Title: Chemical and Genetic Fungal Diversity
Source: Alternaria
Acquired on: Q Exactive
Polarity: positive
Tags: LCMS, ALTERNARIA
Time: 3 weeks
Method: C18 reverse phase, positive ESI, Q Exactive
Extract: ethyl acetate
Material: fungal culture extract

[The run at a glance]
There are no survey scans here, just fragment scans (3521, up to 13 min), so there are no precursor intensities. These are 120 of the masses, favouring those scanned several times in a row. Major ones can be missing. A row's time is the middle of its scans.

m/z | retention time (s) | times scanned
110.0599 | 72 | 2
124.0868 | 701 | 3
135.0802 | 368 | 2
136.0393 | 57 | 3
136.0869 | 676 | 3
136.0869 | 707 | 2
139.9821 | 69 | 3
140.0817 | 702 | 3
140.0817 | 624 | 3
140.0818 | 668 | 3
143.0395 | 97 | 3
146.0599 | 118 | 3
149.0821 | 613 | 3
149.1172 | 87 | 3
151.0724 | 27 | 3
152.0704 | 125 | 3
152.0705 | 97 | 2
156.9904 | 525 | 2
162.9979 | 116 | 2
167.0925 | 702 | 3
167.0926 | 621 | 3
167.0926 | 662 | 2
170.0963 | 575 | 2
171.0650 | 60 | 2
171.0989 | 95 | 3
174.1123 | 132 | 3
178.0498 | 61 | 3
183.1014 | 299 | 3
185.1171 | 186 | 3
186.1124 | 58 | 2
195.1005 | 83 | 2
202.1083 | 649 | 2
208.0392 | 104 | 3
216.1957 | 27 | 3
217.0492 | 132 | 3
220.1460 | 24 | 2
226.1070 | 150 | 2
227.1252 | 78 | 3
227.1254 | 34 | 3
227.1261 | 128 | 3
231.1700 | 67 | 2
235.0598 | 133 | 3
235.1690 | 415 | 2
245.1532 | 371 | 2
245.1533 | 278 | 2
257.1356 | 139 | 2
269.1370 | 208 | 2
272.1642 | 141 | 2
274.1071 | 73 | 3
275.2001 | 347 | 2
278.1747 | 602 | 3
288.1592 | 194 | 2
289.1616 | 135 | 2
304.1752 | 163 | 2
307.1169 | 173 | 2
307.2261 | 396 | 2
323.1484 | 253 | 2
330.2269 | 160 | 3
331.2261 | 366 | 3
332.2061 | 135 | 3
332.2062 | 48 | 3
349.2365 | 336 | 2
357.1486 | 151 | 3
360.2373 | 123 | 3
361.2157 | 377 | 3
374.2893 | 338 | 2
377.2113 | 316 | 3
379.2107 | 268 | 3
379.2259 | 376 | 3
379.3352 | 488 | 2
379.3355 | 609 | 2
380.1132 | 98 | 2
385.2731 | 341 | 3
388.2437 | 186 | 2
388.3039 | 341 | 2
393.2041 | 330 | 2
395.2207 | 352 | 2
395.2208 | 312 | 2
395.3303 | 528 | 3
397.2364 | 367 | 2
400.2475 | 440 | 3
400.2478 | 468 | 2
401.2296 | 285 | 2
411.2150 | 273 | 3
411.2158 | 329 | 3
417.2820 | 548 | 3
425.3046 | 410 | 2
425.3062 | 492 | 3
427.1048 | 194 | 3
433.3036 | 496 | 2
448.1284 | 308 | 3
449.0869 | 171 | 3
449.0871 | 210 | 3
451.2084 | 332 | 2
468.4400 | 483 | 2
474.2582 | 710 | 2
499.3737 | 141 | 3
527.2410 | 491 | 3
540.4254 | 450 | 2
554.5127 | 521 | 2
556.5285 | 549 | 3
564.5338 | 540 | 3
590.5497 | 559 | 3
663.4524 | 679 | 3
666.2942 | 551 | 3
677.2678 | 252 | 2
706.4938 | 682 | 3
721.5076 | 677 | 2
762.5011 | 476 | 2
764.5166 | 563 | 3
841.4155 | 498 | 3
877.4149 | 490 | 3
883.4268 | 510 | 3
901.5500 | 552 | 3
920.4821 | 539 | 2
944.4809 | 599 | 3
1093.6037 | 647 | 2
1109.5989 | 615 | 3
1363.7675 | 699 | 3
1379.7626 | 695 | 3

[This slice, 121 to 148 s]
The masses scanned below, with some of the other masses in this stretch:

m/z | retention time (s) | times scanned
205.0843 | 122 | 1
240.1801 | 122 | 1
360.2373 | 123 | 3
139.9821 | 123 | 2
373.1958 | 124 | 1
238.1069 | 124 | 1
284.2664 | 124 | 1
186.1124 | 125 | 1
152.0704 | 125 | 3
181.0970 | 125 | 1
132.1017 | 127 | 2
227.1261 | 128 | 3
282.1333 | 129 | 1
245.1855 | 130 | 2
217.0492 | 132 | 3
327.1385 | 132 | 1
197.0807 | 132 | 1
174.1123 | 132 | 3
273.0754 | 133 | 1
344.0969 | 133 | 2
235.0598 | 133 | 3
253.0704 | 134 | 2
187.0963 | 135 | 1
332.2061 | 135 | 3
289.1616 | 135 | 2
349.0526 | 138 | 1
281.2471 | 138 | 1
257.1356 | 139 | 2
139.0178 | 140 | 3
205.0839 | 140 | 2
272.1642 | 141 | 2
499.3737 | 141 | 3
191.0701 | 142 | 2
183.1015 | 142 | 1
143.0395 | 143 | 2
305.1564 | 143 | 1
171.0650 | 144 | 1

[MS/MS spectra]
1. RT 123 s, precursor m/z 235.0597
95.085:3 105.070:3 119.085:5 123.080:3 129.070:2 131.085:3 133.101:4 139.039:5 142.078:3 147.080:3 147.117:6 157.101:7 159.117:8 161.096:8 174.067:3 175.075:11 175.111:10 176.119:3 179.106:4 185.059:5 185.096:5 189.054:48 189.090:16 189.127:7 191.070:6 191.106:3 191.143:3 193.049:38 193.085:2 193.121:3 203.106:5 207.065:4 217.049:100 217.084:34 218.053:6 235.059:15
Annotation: C12H11O5+; most likely C12H10O5 as [M+H]+. No structure assigned. Confidence 0.90.
Assigned peaks: 119.085: C9H11+ | 139.039: C7H7O3+ | 189.054: C11H9O3+ | 191.070: C11H11O3+ | 193.049: C10H9O4+ | 207.065: C11H11O4+ | 217.049: C12H9O4+ | 235.059: precursor
Chance of each structure for C12H10O5 [M+H]+: Cc1cc(=O)c2c(CC(=O)O)cc(O)cc2o1: 12% | Anhydrobrazilic Acid, COc1ccc2c(=O)c(CC(=O)O)coc2c1: 8% | 6-acetyl-5,7-dihydroxy-2-methylchromen-4-one, CC(=O)c1c(O)cc2oc(C)cc(=O)c2c1O: 4% | something else: 76%

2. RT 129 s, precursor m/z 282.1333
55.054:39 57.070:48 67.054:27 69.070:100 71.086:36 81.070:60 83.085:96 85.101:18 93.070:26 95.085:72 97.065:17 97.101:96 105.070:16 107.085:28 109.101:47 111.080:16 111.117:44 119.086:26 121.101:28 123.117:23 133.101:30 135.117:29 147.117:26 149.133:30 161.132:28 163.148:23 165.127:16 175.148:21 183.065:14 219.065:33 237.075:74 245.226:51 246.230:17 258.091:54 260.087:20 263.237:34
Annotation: C14H20NO5+; most likely C14H16O5 as [M+NH4]+. No structure assigned. Confidence 0.81.
Assigned peaks: 55.054: C4H7+ | 57.070: C4H9+ | 67.054: C5H7+ | 69.070: C5H9+ | 71.086: C5H11+ | 81.070: C6H9+ | 83.085: C6H11+ | 85.101: C6H13+ | 93.070: C7H9+ | 95.085: C7H11+ | 97.065: C6H9O+ | 97.101: C7H13+ | 105.070: C8H9+ | 107.085: C8H11+ | 109.101: C8H13+ | 111.080: C7H11O+ | 111.117: C8H15+ | 119.086: C9H11+ | 121.101: C9H13+ | 123.117: C9H15+ | 133.101: C10H13+ | 135.117: C10H15+ | 147.117: C11H15+ | 149.133: C11H17+ | 161.132: C12H17+ | 163.148: C12H19+ | 165.127: C11H17O+ | 175.148: C13H19+ | 183.065: C9H11O4+ | 219.065: C12H11O4+ | 237.075: C12H13O5+
Chance of each structure for C14H16O5 [M+NH4]+: ethyl 4,6-dimethoxy-3-methyl-1-benzofuran-2-carboxylate, CCOC(=O)c1oc2cc(OC)cc(OC)c2c1C: 12% | CCOC(=O)c1c(C)oc2cc(OCC)c(O)cc12: 8% | ethyl 5,6-dimethoxy-2-methyl-1-benzofuran-3-carboxylate, CCOC(=O)c1c(C)oc2cc(OC)c(OC)cc12: 8% | something else: 72%

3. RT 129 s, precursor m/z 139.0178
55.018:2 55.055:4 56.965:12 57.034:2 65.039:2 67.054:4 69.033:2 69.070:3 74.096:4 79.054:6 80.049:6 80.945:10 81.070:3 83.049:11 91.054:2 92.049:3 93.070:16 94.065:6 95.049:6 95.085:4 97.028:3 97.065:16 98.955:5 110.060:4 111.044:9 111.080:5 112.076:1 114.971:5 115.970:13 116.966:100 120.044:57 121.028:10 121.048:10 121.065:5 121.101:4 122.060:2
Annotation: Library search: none. No confident formula.

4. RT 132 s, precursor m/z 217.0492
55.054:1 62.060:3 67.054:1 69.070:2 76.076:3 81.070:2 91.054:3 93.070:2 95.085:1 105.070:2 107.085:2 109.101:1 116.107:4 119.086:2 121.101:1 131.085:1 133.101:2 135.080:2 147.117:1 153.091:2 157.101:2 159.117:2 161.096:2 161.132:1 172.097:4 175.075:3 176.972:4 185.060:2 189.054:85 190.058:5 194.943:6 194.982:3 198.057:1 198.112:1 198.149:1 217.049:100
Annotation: Elutes with scan 1, and the two masses fit one molecule, C12H10O5, as [M+H]+ there and [M+H-H2O]+ here. That would make the ion C12H9O4+.
Assigned peaks: 189.054: C11H9O3+ | 217.049: precursor

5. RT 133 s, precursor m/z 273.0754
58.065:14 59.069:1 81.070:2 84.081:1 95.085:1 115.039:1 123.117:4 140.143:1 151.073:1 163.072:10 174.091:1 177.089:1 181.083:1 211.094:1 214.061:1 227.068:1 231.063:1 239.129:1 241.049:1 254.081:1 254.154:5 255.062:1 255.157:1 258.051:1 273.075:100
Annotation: Best ion formula, uncertain: C15H13O5+.

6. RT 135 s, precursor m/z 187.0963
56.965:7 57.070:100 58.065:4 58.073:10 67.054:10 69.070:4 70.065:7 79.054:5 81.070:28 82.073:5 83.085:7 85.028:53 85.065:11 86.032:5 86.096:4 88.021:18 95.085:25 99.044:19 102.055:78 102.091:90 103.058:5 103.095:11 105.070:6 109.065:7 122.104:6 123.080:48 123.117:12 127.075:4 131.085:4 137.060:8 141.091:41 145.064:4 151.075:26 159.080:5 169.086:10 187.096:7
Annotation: Best ion formula, uncertain: C9H15O4+. Confidence 0.61.
Assigned peaks: 57.070: C4H9+ | 67.054: C5H7+ | 69.070: C5H9+ | 79.054: C6H7+ | 81.070: C6H9+ | 83.085: C6H11+ | 85.028: C4H5O2+ | 85.065: C5H9O+ | 95.085: C7H11+ | 99.044: C5H7O2+ | 105.070: C8H9+ | 109.065: C7H9O+ | 123.080: C8H11O+ | 137.060: C8H9O2+ | 141.091: C8H13O2+ | 151.075: C9H11O2+ | 169.086: C9H13O3+ | 187.096: precursor

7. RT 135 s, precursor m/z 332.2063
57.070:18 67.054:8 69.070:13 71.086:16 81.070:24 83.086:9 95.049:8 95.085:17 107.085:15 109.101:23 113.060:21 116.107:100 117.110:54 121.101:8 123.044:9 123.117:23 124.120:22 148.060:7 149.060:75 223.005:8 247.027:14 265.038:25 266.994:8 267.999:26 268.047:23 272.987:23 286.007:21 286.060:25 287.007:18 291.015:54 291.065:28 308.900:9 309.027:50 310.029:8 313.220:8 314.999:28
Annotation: Best ion formula, uncertain: C16H30NO6+.

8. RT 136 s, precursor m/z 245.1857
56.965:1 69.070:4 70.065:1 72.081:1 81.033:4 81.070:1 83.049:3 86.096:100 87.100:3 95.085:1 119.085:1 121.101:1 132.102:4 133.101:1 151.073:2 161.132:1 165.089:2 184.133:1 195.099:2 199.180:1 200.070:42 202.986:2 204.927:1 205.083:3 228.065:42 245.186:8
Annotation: [M+H]+ of C12H24N2O3; probably Leucylleucine, CC(C)CC(N)C(=O)NC(CC(C)C)C(=O)O or a near isomer. Confidence 0.75. Likely class: Carboxylic acids and derivatives.
Assigned peaks: 81.033: C5H5O+ | 86.096: C5H12N+ | 245.186: precursor
Chance of each structure for C12H24N2O3 [M+H]+: Leucylleucine, CC(C)CC(N)C(=O)NC(CC(C)C)C(=O)O: 6% | Isoleucylisoleucine, CCC(C)C(N)C(=O)NC(C(=O)O)C(C)CC: 4% | H-Leu-Ile-OH, CCC(C)C(NC(=O)C(N)CC(C)C)C(=O)O: 3% | something else: 87%

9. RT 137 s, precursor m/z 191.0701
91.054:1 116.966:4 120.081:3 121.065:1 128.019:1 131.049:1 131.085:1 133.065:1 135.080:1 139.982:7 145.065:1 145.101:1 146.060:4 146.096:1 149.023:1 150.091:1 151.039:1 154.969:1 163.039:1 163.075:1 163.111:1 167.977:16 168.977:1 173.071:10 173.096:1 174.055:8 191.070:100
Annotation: Likely calcium adduct ion: CaC5H15N2O3+. Confidence 0.59.

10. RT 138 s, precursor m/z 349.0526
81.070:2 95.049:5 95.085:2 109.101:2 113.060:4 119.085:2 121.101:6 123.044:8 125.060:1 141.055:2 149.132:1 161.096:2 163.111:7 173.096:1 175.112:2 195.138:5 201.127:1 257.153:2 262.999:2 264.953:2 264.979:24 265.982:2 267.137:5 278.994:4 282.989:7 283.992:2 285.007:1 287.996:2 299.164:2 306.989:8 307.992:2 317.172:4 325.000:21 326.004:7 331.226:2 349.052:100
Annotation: Best ion formula, uncertain: C14H14NaO9+. Another ion of the same compound would help confirm this.

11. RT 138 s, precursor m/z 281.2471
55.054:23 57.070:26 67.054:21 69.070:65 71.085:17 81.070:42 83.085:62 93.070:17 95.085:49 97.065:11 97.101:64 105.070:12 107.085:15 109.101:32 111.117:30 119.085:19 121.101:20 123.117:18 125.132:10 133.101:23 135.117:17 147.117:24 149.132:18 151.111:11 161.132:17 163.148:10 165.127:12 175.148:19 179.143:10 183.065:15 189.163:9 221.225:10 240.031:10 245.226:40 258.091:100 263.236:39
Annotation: Composition C18H33O2+; not identified further. Confidence 1.00.
Assigned peaks: 55.054: C4H7+ | 57.070: C4H9+ | 67.054: C5H7+ | 69.070: C5H9+ | 71.085: C5H11+ | 81.070: C6H9+ | 83.085: C6H11+ | 93.070: C7H9+ | 95.085: C7H11+ | 97.065: C6H9O+ | 97.101: C7H13+ | 105.070: C8H9+ | 107.085: C8H11+ | 109.101: C8H13+ | 111.117: C8H15+ | 119.085: C9H11+ | 121.101: C9H13+ | 123.117: C9H15+ | 125.132: C9H17+ | 133.101: C10H13+ | 135.117: C10H15+ | 147.117: C11H15+ | 149.132: C11H17+ | 151.111: C10H15O+ | 163.148: C12H19+ | 165.127: C11H17O+ | 179.143: C12H19O+ | 245.226: C18H29+ | 263.236: C18H31O+

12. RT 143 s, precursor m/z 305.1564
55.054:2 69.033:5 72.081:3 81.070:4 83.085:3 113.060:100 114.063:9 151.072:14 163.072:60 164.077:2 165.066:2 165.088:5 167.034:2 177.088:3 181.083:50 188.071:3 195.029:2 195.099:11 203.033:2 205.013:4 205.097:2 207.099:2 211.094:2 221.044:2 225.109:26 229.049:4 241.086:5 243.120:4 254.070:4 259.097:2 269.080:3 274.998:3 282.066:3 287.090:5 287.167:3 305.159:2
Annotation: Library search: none. Candidate ion formulas, none certain: C12H26NaO7+, score 0.14. By mass alone: 113.060 C6H9O2+.

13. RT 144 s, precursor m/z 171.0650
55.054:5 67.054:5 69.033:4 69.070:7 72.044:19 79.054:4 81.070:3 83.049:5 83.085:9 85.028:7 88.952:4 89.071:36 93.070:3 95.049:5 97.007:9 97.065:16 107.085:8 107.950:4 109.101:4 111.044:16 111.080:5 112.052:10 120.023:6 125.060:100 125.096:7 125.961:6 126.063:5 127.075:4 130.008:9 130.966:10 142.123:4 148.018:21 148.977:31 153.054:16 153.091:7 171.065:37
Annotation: C8H11O4+; most likely C8H10O4 as [M+H]+. No structure assigned. Confidence 0.99.
Assigned peaks: 55.054: C4H7+ | 67.054: C5H7+ | 69.033: C4H5O+ | 69.070: C5H9+ | 79.054: C6H7+ | 83.049: C5H7O+ | 83.085: C6H11+ | 85.028: C4H5O2+ | 95.049: C6H7O+ | 97.065: C6H9O+ | 111.044: C6H7O2+ | 125.060: C7H9O2+ | 127.075: C7H11O2+ | 153.054: C8H9O3+ | 171.065: precursor
Chance of each structure for C8H10O4 [M+H]+: Penicillic acid, C=C(C)C(=O)C(=CC(=O)O)OC: 15% | 5-hydroxy-4-methoxy-5-prop-1-en-2-ylfuran-2-one, C=C(C)C1(O)OC(=O)C=C1OC: 6% | something else: 79%

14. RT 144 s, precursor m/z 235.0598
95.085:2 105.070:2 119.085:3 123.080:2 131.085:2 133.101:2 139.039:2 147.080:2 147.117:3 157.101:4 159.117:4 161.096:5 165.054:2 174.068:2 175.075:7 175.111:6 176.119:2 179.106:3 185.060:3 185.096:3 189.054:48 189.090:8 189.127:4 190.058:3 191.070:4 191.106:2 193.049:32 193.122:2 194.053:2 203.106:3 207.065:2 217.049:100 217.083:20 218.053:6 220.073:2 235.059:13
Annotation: C12H11O5+; most likely C12H10O5 as [M+H]+. No structure assigned. Confidence 0.91.
Assigned peaks: 189.054: C11H9O3+ | 193.049: C10H9O4+ | 217.049: C12H9O4+ | 235.059: precursor
Chance of each structure for C12H10O5 [M+H]+: Cc1cc(=O)c2c(CC(=O)O)cc(O)cc2o1: 12% | Anhydrobrazilic Acid, COc1ccc2c(=O)c(CC(=O)O)coc2c1: 8% | 6-acetyl-5,7-dihydroxy-2-methylchromen-4-one, CC(=O)c1c(O)cc2oc(C)cc(=O)c2c1O: 4% | something else: 76%

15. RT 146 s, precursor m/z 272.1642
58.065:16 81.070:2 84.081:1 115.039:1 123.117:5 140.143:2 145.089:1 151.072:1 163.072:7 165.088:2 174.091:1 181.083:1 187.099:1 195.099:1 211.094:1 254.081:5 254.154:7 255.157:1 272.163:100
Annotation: C17H22NO2+; most likely C17H21NO2 as [M+H]+. No structure assigned. Confidence 0.74.
Assigned peaks: 58.065: C3H8N+ | 81.070: C6H9+ | 84.081: C5H10N+ | 123.117: C9H15+ | 140.143: C9H18N+ | 174.091: C11H12NO+ | 254.154: C17H20NO+ | 272.163: precursor

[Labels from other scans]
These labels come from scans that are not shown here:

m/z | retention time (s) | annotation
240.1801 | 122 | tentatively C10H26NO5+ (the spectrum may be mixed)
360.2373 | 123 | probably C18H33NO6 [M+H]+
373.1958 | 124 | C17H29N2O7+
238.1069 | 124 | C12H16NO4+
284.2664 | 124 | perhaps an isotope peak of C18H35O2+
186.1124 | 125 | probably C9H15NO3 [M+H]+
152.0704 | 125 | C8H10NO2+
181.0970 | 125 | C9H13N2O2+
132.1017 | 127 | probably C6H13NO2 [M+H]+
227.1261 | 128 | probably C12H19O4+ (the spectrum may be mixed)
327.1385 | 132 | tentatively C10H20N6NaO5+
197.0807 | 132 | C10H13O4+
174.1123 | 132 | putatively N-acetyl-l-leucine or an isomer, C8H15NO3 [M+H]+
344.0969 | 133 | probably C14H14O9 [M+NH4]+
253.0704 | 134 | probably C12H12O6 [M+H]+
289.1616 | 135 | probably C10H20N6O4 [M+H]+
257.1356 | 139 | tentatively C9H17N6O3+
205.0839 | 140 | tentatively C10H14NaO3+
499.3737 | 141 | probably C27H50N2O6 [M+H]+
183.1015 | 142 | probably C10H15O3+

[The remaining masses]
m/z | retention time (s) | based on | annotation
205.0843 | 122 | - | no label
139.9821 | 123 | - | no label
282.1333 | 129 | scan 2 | probably C14H16O5 [M+NH4]+
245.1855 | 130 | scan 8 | likely Leucylleucine or an isomer, C12H24N2O3 [M+H]+
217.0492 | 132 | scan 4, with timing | probably [M+H-2H2O]+ of the molecule that gives 253.0704 (C12H12O6)
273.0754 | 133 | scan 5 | tentatively C15H13O5+
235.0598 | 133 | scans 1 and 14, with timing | probably [M+H-H2O]+ of the molecule that gives 253.0704 (C12H12O6)
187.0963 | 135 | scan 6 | tentatively C9H15O4+
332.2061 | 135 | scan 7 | tentatively C16H30NO6+
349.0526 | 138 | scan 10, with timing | probably [M+Na]+ of the molecule that gives 344.0969 (C14H14O9)
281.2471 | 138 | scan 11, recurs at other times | C18H33O2+ (perhaps background, or a peak's tail)
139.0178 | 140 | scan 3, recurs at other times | no label (perhaps background, or a peak's tail)
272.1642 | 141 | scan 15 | probably C17H21NO2 [M+H]+
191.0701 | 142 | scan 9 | probably a calcium adduct ion
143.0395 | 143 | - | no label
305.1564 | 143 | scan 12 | no label
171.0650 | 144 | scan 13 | probably C8H10O4 [M+H]+

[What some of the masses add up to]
- At 133 s, 2 masses probably come from one molecule, C14H14O9: 344.0969 [M+NH4]+ and 349.0526 [M+Na]+.
- At 134 s, 3 masses probably come from one molecule, C12H12O6: 253.0704 [M+H]+, 235.0598 [M+H-H2O]+ and 217.0492 [M+H-2H2O]+.